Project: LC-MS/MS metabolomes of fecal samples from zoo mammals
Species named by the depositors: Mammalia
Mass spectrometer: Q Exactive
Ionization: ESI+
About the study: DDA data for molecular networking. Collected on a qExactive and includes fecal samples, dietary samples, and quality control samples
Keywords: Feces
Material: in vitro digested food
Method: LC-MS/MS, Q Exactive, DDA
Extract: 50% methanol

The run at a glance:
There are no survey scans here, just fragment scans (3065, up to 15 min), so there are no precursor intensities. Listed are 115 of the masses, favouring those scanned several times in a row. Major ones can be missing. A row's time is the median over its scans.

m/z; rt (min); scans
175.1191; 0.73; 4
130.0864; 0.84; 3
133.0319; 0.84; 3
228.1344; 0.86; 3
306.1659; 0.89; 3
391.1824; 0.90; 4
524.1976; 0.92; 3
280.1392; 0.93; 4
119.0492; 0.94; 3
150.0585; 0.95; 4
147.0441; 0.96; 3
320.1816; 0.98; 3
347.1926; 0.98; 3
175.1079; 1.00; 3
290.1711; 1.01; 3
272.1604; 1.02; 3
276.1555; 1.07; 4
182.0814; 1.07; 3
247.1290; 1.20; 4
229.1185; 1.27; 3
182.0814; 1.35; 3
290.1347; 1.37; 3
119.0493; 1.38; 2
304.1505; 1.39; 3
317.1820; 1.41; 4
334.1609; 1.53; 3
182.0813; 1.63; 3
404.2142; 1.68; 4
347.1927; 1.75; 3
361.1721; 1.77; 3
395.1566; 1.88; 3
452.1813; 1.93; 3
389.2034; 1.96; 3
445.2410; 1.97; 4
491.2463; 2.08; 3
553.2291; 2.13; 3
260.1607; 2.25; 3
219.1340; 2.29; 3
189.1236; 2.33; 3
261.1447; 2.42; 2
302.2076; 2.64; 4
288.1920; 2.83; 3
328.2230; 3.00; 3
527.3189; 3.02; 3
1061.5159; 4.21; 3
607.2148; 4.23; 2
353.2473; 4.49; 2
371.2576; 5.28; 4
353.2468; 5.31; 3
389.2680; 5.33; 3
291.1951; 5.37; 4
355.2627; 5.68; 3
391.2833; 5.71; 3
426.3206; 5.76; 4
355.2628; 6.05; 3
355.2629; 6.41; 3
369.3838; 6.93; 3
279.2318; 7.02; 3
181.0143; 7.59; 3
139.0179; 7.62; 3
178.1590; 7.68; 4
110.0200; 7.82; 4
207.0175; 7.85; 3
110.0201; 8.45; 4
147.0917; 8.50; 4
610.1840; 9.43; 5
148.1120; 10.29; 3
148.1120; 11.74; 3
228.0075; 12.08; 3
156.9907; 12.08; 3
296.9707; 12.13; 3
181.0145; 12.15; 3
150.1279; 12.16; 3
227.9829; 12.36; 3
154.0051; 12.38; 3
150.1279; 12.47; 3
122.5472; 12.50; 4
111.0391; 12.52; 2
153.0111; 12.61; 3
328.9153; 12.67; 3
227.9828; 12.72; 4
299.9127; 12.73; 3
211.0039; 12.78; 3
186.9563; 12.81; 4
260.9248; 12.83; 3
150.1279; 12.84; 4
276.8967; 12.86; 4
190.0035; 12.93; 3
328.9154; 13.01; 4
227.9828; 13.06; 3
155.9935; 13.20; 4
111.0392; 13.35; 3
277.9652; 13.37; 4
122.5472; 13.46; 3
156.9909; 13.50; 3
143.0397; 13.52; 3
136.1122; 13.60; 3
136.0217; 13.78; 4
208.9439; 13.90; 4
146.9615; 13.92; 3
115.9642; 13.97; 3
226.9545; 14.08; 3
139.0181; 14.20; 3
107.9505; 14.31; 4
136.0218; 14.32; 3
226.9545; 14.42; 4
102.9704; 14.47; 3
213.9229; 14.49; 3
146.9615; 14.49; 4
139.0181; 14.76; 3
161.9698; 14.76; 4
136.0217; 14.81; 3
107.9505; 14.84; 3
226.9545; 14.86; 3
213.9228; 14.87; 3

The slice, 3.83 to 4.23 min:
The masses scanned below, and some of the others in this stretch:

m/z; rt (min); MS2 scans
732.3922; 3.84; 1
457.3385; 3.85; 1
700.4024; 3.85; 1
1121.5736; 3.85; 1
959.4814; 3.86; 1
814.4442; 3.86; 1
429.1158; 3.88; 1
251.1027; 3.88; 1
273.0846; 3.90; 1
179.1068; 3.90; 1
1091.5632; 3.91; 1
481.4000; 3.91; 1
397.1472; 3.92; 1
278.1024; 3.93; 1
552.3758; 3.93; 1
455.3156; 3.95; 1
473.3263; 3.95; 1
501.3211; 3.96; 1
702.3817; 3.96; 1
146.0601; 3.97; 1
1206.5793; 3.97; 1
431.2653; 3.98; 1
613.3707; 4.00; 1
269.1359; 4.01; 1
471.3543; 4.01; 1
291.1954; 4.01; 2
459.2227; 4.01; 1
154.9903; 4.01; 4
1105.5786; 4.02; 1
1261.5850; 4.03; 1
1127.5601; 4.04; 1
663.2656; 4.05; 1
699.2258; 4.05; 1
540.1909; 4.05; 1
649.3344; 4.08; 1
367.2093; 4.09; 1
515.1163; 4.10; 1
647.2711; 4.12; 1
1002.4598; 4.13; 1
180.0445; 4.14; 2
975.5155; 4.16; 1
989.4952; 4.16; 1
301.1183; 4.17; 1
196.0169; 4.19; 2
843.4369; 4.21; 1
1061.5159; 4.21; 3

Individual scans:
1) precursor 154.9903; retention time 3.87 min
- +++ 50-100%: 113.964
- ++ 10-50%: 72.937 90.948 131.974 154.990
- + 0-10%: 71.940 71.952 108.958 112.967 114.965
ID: Reads as inorganic or metal-containing ion.

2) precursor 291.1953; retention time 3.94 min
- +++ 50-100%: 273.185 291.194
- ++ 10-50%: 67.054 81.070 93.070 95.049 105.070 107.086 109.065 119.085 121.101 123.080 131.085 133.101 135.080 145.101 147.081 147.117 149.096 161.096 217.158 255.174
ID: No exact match. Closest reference: FA 18:2;O3 ([M+H-2H2O]+ 293.2111), shifted by -2.0157 (-H2). (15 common, 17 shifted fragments) Ion formula C18H27O3+. Treat the relationship as a lead only.
Peak formulas, by exact mass: m/z 67.054 C5H7+ | m/z 81.070 C6H9+ | m/z 93.070 C7H9+ | m/z 95.049 C6H7O+ | m/z 105.070 C8H9+ | m/z 107.086 C8H11+ | m/z 109.065 C7H9O+ | m/z 119.085 C9H11+ | m/z 121.101 C9H13+ | m/z 123.080 C8H11O+ | m/z 131.085 C10H11+ | m/z 133.101 C10H13+ | m/z 135.080 C9H11O+ | m/z 145.101 C11H13+ | m/z 147.081 C10H11O+ | m/z 147.117 C11H15+ | m/z 149.096 C10H13O+ | m/z 161.096 C11H13O+ | m/z 255.174 C18H23O+ loss of 2 H2O | m/z 273.185 C18H25O2+ loss of H2O | m/z 291.194 precursor

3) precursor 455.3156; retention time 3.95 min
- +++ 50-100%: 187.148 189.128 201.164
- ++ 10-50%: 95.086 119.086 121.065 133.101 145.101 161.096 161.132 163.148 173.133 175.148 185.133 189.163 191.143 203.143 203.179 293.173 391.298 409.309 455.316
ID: Neutral losses: CH2O2 to 409.309. Low-mass fragments fit 173.133 C13H17+, 163.148 C12H19+, 161.132 C12H17+, 145.101 C11H13+, 133.101 C10H13+, 121.065 C8H9O+, 119.086 C9H11+, 95.086 C7H11+.

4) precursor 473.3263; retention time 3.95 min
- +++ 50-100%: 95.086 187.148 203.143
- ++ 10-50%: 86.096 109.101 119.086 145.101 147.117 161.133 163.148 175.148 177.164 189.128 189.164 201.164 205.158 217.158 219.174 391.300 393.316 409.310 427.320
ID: Neutral losses: CH2O2 to 427.320, CH2O2 + H2O to 409.310. Low-mass fragments fit 163.148 C12H19+, 161.133 C12H17+, 147.117 C11H15+, 145.101 C11H13+, 119.086 C9H11+, 109.101 C8H13+, 95.086 C7H11+, 86.096 C5H12N+. Commonly read as 86.096 (leucine or isoleucine immonium), though other structures fit.

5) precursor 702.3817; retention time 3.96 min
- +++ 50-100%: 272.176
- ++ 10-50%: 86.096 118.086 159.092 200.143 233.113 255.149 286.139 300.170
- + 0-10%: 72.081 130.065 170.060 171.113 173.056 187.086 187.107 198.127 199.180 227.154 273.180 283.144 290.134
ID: Ion formula C34H52N7O9+; adduct and structure open. Class: Polypeptides.
Peak formulas, by exact mass: m/z 86.096 C5H12N+ | m/z 118.086 C5H12NO2+ | m/z 130.065 C9H8N+ | m/z 159.092 C10H11N2+ | m/z 171.113 C8H15N2O2+ | m/z 187.086 C11H11N2O+ | m/z 187.107 C8H15N2O3+ | m/z 198.127 C14H16N+ | m/z 199.180 C11H23N2O+ | m/z 200.143 C14H18N+ | m/z 227.154 C15H19N2+ | m/z 233.113 C9H17N2O5+ | m/z 255.149 C16H19N2O+ | m/z 272.176 C16H22N3O+ | m/z 283.144 C17H19N2O2+ | m/z 286.139 C12H20N3O5+ | m/z 290.134 C11H20N3O6+ | m/z 300.170 C17H22N3O2+

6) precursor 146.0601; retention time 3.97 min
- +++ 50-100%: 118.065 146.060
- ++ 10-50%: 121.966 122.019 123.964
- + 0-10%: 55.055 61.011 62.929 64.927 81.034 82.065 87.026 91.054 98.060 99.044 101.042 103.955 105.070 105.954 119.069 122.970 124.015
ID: Ion formula C9H8NO+; adduct and structure open. Class: Indoles and derivatives. This scan alone may not settle the call.
Peak formulas, by exact mass: m/z 91.054 C7H7+ loss of C2HNO | m/z 118.065 C8H8N+ loss of CO | m/z 146.060 precursor

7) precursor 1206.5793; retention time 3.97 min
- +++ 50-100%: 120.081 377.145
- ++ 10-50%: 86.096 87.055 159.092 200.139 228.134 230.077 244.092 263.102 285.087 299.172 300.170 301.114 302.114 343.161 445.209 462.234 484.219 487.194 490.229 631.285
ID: Ion formula probably C56H80N13O17+.
Peak formulas, by exact mass: m/z 86.096 C5H12N+ | m/z 87.055 C3H7N2O+ | m/z 120.081 C8H10N+ | m/z 159.092 C10H11N2+ | m/z 200.139 C9H18N3O2+ | m/z 228.134 C10H18N3O3+ | m/z 230.077 C8H12N3O5+ | m/z 244.092 C9H14N3O5+ | m/z 263.102 C13H15N2O4+ | m/z 285.087 C15H13N2O4+ | m/z 300.170 C17H22N3O2+

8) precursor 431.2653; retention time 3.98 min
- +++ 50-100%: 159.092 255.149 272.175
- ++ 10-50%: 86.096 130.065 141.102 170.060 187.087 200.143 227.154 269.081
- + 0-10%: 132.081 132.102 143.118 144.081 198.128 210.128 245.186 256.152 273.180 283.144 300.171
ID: [M+H]+ of C23H34N4O4; a weak lead is CCC(C)C(NC(=O)C(N)Cc1c[nH]c2ccccc12)C(=O)NC(CC(C)C)C(=O)O or something close to it.
Peak formulas, by exact mass: m/z 86.096 C5H12N+ | m/z 130.065 C9H8N+ | m/z 132.081 C9H10N+ | m/z 141.102 C7H13N2O+ | m/z 143.118 C7H15N2O+ | m/z 144.081 C10H10N+ | m/z 159.092 C10H11N2+ | m/z 170.060 C11H8NO+ | m/z 187.087 C11H11N2O+ | m/z 198.128 C14H16N+ | m/z 200.143 C14H18N+ | m/z 210.128 C15H16N+ | m/z 227.154 C15H19N2+ | m/z 245.186 C12H25N2O3+ | m/z 255.149 C16H19N2O+ | m/z 272.175 C16H22N3O+ | m/z 283.144 C17H19N2O2+
Ranked candidates for C23H34N4O4 [M+H]+: CCC(C)C(NC(=O)C(N)Cc1c[nH]c2ccccc12)C(=O)NC(CC(C)C)C(=O)O, p=0.13 | CCC(C)C(NC(=O)C(CC(C)C)NC(=O)C(N)Cc1c[nH]c2ccccc12)C(=O)O, p=0.11 | CCC(C)C(NC(=O)C(NC(=O)C(N)Cc1c[nH]c2ccccc12)C(C)CC)C(=O)O, p=0.09 | CC(C)CC(NC(=O)C(CC(C)C)NC(=O)C(N)Cc1c[nH]c2ccccc12)C(=O)O, p=0.09 | something else, p=0.58

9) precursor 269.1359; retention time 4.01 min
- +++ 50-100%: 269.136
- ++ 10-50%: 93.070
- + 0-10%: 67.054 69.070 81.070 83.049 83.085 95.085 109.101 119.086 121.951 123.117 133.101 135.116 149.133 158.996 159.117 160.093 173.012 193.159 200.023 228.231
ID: Ion formula probably C12H22NaO5+. The call may need more than this one scan.
Peak formulas, by exact mass: m/z 67.054 C5H7+ | m/z 69.070 C5H9+ | m/z 81.070 C6H9+ | m/z 83.049 C5H7O+ | m/z 83.085 C6H11+ | m/z 93.070 C7H9+ | m/z 95.085 C7H11+ | m/z 109.101 C8H13+ | m/z 119.086 C9H11+ | m/z 123.117 C9H15+ | m/z 133.101 C10H13+ | m/z 135.116 C10H15+ | m/z 149.133 C11H17+ | m/z 269.136 precursor

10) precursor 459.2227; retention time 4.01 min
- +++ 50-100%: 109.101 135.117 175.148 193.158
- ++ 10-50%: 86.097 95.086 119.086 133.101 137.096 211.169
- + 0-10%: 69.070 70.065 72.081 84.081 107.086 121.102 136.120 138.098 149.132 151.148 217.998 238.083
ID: Neutral losses: C12H20O10 to 135.117. Low-mass fragments fit 151.148 C11H19+, 135.117 C10H15+, 133.101 C10H13+, 121.102 C9H13+, 119.086 C9H11+, 109.101 C8H13+, 107.086 C8H11+, 95.086 C7H11+, 86.097 C5H12N+, 70.065 C4H8N+, 69.070 C5H9+. Commonly read as 86.097 (leucine or isoleucine immonium), though other structures fit.

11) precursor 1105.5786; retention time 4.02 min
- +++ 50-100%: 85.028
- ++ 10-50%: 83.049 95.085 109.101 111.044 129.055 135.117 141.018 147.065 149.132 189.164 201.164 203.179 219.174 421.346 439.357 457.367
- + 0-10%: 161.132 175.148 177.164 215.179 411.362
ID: [M+H]+ of C54H88O23; a weak lead is CC1OC(OC2C(OC3C(OC4CCC5(C)C(CCC6(C)C5CC=C5C7CC(C)(CO)CC(OC8OC(C)C(O)C(O)C8O)C7(C)CCC56C)C4(C)CO)OC(C(=O)O)C(O)C3O)OC(CO)C(O)C2O)C(O)C(O)C1O or something close to it. Class: Prenol lipids.
Peak formulas, by exact mass: m/z 83.049 C5H7O+ | m/z 85.028 C4H5O2+ | m/z 95.085 C7H11+ | m/z 109.101 C8H13+ | m/z 111.044 C6H7O2+ | m/z 129.055 C6H9O3+ | m/z 135.117 C10H15+ | m/z 141.018 C6H5O4+ | m/z 147.065 C6H11O4+ | m/z 149.132 C11H17+ | m/z 161.132 C12H17+ | m/z 175.148 C13H19+ | m/z 177.164 C13H21+ | m/z 189.164 C14H21+ | m/z 201.164 C15H21+ | m/z 203.179 C15H23+ | m/z 215.179 C16H23+ | m/z 219.174 C15H23O+ | m/z 411.362 C29H47O+ | m/z 421.346 C30H45O+ | m/z 439.357 C30H47O2+ | m/z 457.367 C30H49O3+

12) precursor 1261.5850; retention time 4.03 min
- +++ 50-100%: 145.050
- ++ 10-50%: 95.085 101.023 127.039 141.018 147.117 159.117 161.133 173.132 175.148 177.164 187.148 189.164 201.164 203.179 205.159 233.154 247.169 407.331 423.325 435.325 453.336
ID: Ion formula probably C60H93O28+. Class: Prenol lipids.
Peak formulas, by exact mass: m/z 95.085 C7H11+ | m/z 101.023 C4H5O3+ | m/z 127.039 C6H7O3+ | m/z 141.018 C6H5O4+ | m/z 145.050 C6H9O4+ | m/z 147.117 C11H15+ | m/z 159.117 C12H15+ | m/z 161.133 C12H17+ | m/z 173.132 C13H17+ | m/z 175.148 C13H19+ | m/z 177.164 C13H21+ | m/z 187.148 C14H19+ | m/z 189.164 C14H21+ | m/z 201.164 C15H21+ | m/z 203.179 C15H23+ | m/z 205.159 C14H21O+ | m/z 233.154 C15H21O2+ | m/z 247.169 C16H23O2+ | m/z 407.331 C29H43O+ | m/z 423.325 C29H43O2+ | m/z 435.325 C30H43O2+ | m/z 453.336 C30H45O3+

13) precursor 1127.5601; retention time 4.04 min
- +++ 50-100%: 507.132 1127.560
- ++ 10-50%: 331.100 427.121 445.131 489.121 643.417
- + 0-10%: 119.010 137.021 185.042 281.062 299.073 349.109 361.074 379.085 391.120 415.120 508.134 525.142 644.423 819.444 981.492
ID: Elutes with scan 11, and the two masses fit one molecule, C54H88O23, as [M+H]+ there and [M+Na]+ here. That would make the ion C54H88NaO23+.
Peak formulas, by exact mass: m/z 119.010 C5H4NaO2+ | m/z 299.073 C11H16NaO8+ | m/z 331.100 C12H20NaO9+ | m/z 415.120 C16H24NaO11+ | m/z 427.121 C17H24NaO11+ | m/z 445.131 C17H26NaO12+ | m/z 489.121 C18H26NaO14+ | m/z 507.132 C18H28NaO15+ | m/z 643.417 C36H60NaO8+ | m/z 1127.560 precursor
Ranked candidates for C54H88O23 [M+Na]+: CC1OC(OC2C(OC3C(OC4CCC5(C)C(CCC6(C)C5CC=C5C7CC(C)(C)C(OC8OC(CO)C(O)C(O)C8O)CC7(C)CCC56C)C4(C)CO)OC(C(=O)O)C(O)C3O)OC(CO)C(O)C2O)C(O)C(O)C1O, p=0.15 | CC1OC(OC2C(OC3C(OC4CCC5(C)C(CCC6(C)C5CC=C5C7CC(C)(CO)CC(OC8OC(C)C(O)C(O)C8O)C7(C)CCC56C)C4(C)CO)OC(C(=O)O)C(O)C3O)OC(CO)C(O)C2O)C(O)C(O)C1O, p=0.12 | Comploside II, CC1OC(OC2C(OC3C(OC4CCC5(C)C(CCC6(C)C5CC=C5C7CC(C)(C)CC(OC8OC(CO)C(O)C(O)C8O)C7(C)CCC56C)C4(C)CO)OC(C(=O)O)C(O)C3O)OC(CO)C(O)C2O)C(O)C(O)C1O, p=0.09 | CC1OC(OC2C(OC3C(OC4CCC5(C)C(CCC6(C)C5CC=C5C7CC(C)(C)C(OC8OC(C)C(O)C(O)C8O)C(O)C7(C)CCC56C)C4(C)CO)OC(C(=O)O)C(O)C3O)OC(CO)C(O)C2O)C(O)C(O)C1O, p=0.07 | CC1OC(OC2C(OC3C(OC4CCC5(C)C(CCC6(C)C5CC=C5C7CC(C)(COC8OC(CO)C(O)C(O)C8O)CC(O)C7(C)CCC56C)C4(C)C)OC(C(=O)O)C(O)C3O)OC(CO)C(O)C2O)C(O)C(O)C1O, p=0.06 | something else, p=0.51

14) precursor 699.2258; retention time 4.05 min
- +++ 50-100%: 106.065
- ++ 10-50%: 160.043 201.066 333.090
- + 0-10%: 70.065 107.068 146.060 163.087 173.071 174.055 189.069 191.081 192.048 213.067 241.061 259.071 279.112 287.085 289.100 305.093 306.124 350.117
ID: Ion formula C32H39N6O8S2+; adduct and structure open. Class: Peptidomimetics.
Peak formulas, by exact mass: m/z 106.065 C7H8N+ | m/z 160.043 C6H10NO2S+ | m/z 163.087 C9H11N2O+ | m/z 174.055 C10H8NO2+ | m/z 191.081 C10H11N2O2+ | m/z 192.048 C10H10NOS+

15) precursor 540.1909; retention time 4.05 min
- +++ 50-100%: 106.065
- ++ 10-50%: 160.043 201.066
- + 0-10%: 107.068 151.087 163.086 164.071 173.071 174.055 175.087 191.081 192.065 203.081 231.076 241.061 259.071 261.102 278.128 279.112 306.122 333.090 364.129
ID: C26H30N5O6S+; most likely C26H29N5O6S as [M+H]+. No structure assigned. Class: Peptidomimetics.
Peak formulas, by exact mass: m/z 106.065 C7H8N+ | m/z 160.043 C6H10NO2S+ | m/z 164.071 C9H10NO2+ | m/z 173.071 C10H9N2O+ | m/z 191.081 C10H11N2O2+

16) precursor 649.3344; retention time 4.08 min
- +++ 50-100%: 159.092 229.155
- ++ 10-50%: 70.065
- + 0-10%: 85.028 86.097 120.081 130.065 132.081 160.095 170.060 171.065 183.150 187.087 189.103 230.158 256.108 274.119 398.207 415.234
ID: Ion formula probably C34H45N6O7+.
Peak formulas, by exact mass: m/z 70.065 C4H8N+ | m/z 120.081 C8H10N+ | m/z 159.092 C10H11N2+ | m/z 170.060 C11H8NO+ | m/z 183.150 C10H19N2O+ | m/z 229.155 C11H21N2O3+

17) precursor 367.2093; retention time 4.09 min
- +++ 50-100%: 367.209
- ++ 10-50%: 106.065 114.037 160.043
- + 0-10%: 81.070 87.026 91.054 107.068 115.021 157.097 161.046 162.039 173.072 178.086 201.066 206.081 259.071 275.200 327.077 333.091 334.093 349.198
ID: Ion formula probably C18H32NaO6+. This scan alone may not settle the call.

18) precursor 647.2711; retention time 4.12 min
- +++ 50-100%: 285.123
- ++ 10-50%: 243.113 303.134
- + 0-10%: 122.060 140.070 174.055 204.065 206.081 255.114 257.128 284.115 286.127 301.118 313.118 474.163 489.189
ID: Low-mass fragments fit 140.070 C7H10NO2+. Candidate ion formulas, none certain: C34H39N4O9+ 0.08.

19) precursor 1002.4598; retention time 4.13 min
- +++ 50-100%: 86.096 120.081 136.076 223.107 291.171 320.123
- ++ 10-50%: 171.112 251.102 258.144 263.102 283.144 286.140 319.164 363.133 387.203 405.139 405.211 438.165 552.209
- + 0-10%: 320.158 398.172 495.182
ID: Ion formula probably C46H68N9O14S+.
Peak formulas, by exact mass: m/z 86.096 C5H12N+ | m/z 120.081 C8H10N+ | m/z 136.076 C8H10NO+ | m/z 171.112 C8H15N2O2+ | m/z 251.102 C10H13N5O3+• | m/z 319.164 C17H23N2O4+

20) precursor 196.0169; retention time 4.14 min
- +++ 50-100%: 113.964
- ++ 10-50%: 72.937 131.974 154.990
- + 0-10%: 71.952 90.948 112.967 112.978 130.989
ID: Reads as inorganic or metal-containing ion.

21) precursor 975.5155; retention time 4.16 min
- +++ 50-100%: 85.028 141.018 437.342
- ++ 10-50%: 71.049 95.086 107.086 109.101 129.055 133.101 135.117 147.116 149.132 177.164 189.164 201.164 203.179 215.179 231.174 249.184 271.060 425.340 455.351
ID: [M+H]+ of C48H78O20; a weak lead is CC1OC(OC2C(OC3C(OC4CCC5(C)C(CCC6(C)C5CC=C5C7CC(C)(CO)C(O)C(O)C7(C)CCC56C)C4(C)CO)OC(C(=O)O)C(O)C3O)OC(CO)C(O)C2O)C(O)C(O)C1O or something close to it. Class: Prenol lipids.
Peak formulas, by exact mass: m/z 71.049 C4H7O+ | m/z 85.028 C4H5O2+ | m/z 95.086 C7H11+ | m/z 107.086 C8H11+ | m/z 109.101 C8H13+ | m/z 129.055 C6H9O3+ | m/z 133.101 C10H13+ | m/z 135.117 C10H15+ | m/z 141.018 C6H5O4+ | m/z 147.116 C11H15+ | m/z 149.132 C11H17+ | m/z 177.164 C13H21+ | m/z 189.164 C14H21+ | m/z 201.164 C15H21+ | m/z 203.179 C15H23+ | m/z 215.179 C16H23+ | m/z 231.174 C16H23O+ | m/z 249.184 C16H25O2+ | m/z 271.060 C15H11O5+ | m/z 437.342 C30H45O2+ | m/z 455.351 C30H47O3+

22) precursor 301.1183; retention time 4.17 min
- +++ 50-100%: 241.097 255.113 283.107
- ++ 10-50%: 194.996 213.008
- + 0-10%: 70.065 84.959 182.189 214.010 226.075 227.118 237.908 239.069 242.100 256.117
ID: C16H17N2O4+; most likely C16H16N2O4 as [M+H]+. No structure assigned.
Peak formulas, by exact mass: m/z 227.118 C14H15N2O+ loss of C2H2O3 | m/z 241.097 C14H13N2O2+ loss of C2H4O2 | m/z 255.113 C15H15N2O2+ loss of CH2O2 | m/z 283.107 C16H15N2O3+ loss of H2O

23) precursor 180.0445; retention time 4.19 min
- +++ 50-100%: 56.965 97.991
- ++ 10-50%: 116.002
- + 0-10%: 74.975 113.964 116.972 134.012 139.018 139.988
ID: Probably not a sample metabolite as such: calcium adduct ion, CaC6H10N3O+.

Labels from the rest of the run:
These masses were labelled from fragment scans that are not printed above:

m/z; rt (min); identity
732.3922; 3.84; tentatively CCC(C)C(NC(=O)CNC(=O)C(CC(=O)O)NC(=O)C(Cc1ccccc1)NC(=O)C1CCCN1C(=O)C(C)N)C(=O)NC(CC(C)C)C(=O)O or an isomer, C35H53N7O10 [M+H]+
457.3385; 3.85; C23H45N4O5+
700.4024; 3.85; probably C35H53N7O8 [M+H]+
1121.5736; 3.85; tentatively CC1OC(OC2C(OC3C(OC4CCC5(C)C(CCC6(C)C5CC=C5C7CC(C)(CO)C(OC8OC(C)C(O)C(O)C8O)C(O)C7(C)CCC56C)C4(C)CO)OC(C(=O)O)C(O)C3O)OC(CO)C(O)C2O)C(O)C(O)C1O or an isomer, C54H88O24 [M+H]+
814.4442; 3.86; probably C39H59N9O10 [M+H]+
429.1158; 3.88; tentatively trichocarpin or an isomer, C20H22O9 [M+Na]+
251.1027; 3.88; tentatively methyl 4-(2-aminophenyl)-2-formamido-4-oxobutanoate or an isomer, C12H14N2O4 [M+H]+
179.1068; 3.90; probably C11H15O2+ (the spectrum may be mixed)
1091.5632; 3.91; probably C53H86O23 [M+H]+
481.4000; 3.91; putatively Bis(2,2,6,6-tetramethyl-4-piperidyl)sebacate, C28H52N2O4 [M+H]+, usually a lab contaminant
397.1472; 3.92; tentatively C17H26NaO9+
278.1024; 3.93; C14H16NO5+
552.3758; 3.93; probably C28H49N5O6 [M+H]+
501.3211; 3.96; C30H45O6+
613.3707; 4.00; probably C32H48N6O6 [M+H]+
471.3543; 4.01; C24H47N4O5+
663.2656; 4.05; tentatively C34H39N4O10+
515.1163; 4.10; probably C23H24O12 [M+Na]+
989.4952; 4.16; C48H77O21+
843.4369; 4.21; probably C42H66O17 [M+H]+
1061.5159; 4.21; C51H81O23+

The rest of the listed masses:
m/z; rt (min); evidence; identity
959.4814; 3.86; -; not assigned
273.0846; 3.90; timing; probably [M+Na]+ of the molecule that gives 251.1027 (C12H14N2O4)
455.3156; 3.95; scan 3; not assigned
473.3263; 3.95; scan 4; not assigned
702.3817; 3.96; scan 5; C34H52N7O9+
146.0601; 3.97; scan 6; probably C9H8NO+
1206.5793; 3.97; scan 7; tentatively C56H80N13O17+
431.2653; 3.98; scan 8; tentatively CCC(C)C(NC(=O)C(N)Cc1c[nH]c2ccccc12)C(=O)NC(CC(C)C)C(=O)O or an isomer, C23H34N4O4 [M+H]+
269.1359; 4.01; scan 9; tentatively C12H22NaO5+
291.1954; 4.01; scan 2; C18H27O3+
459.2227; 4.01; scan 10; not assigned
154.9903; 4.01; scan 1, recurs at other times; probably an inorganic or metal-containing ion (perhaps background, or a peak's tail)
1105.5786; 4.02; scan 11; tentatively CC1OC(OC2C(OC3C(OC4CCC5(C)C(CCC6(C)C5CC=C5C7CC(C)(CO)CC(OC8OC(C)C(O)C(O)C8O)C7(C)CCC56C)C4(C)CO)OC(C(=O)O)C(O)C3O)OC(CO)C(O)C2O)C(O)C(O)C1O or an isomer, C54H88O23 [M+H]+
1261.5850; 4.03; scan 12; tentatively C60H93O28+
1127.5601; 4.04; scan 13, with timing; probably [M+Na]+ of the molecule that gives 1105.5786 (C54H88O23)
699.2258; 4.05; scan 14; C32H39N6O8S2+
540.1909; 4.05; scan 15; probably C26H29N5O6S [M+H]+
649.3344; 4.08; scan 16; tentatively C34H45N6O7+
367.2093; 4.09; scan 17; tentatively C18H32NaO6+
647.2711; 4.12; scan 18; not assigned
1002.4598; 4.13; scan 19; tentatively C46H68N9O14S+
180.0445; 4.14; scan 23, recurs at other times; probably a calcium adduct ion (perhaps background, or a peak's tail)
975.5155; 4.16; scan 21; tentatively CC1OC(OC2C(OC3C(OC4CCC5(C)C(CCC6(C)C5CC=C5C7CC(C)(CO)C(O)C(O)C7(C)CCC56C)C4(C)CO)OC(C(=O)O)C(O)C3O)OC(CO)C(O)C2O)C(O)C(O)C1O or an isomer, C48H78O20 [M+H]+
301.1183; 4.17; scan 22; probably C16H16N2O4 [M+H]+
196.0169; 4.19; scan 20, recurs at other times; probably an inorganic or metal-containing ion (perhaps background, or a peak's tail)

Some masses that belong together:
- At 3.88 min, 2 masses probably come from one molecule, tentatively methyl 4-(2-aminophenyl)-2-formamido-4-oxobutanoate or an isomer (C12H14N2O4): 251.1027 [M+H]+ and 273.0846 [M+Na]+.
- At 4.02 min, 2 masses probably come from one molecule, tentatively CC1OC(OC2C(OC3C(OC4CCC5(C)C(CCC6(C)C5CC=C5C7CC(C)(CO)CC(OC8OC(C)C(O)C(O)C8O)C7(C)CCC56C)C4(C)CO)OC(C(=O)O)C(O)C3O)OC(CO)C(O)C2O)C(O)C(O)C1O or an isomer (C54H88O23): 1105.5786 [M+H]+ and 1127.5601 [M+Na]+.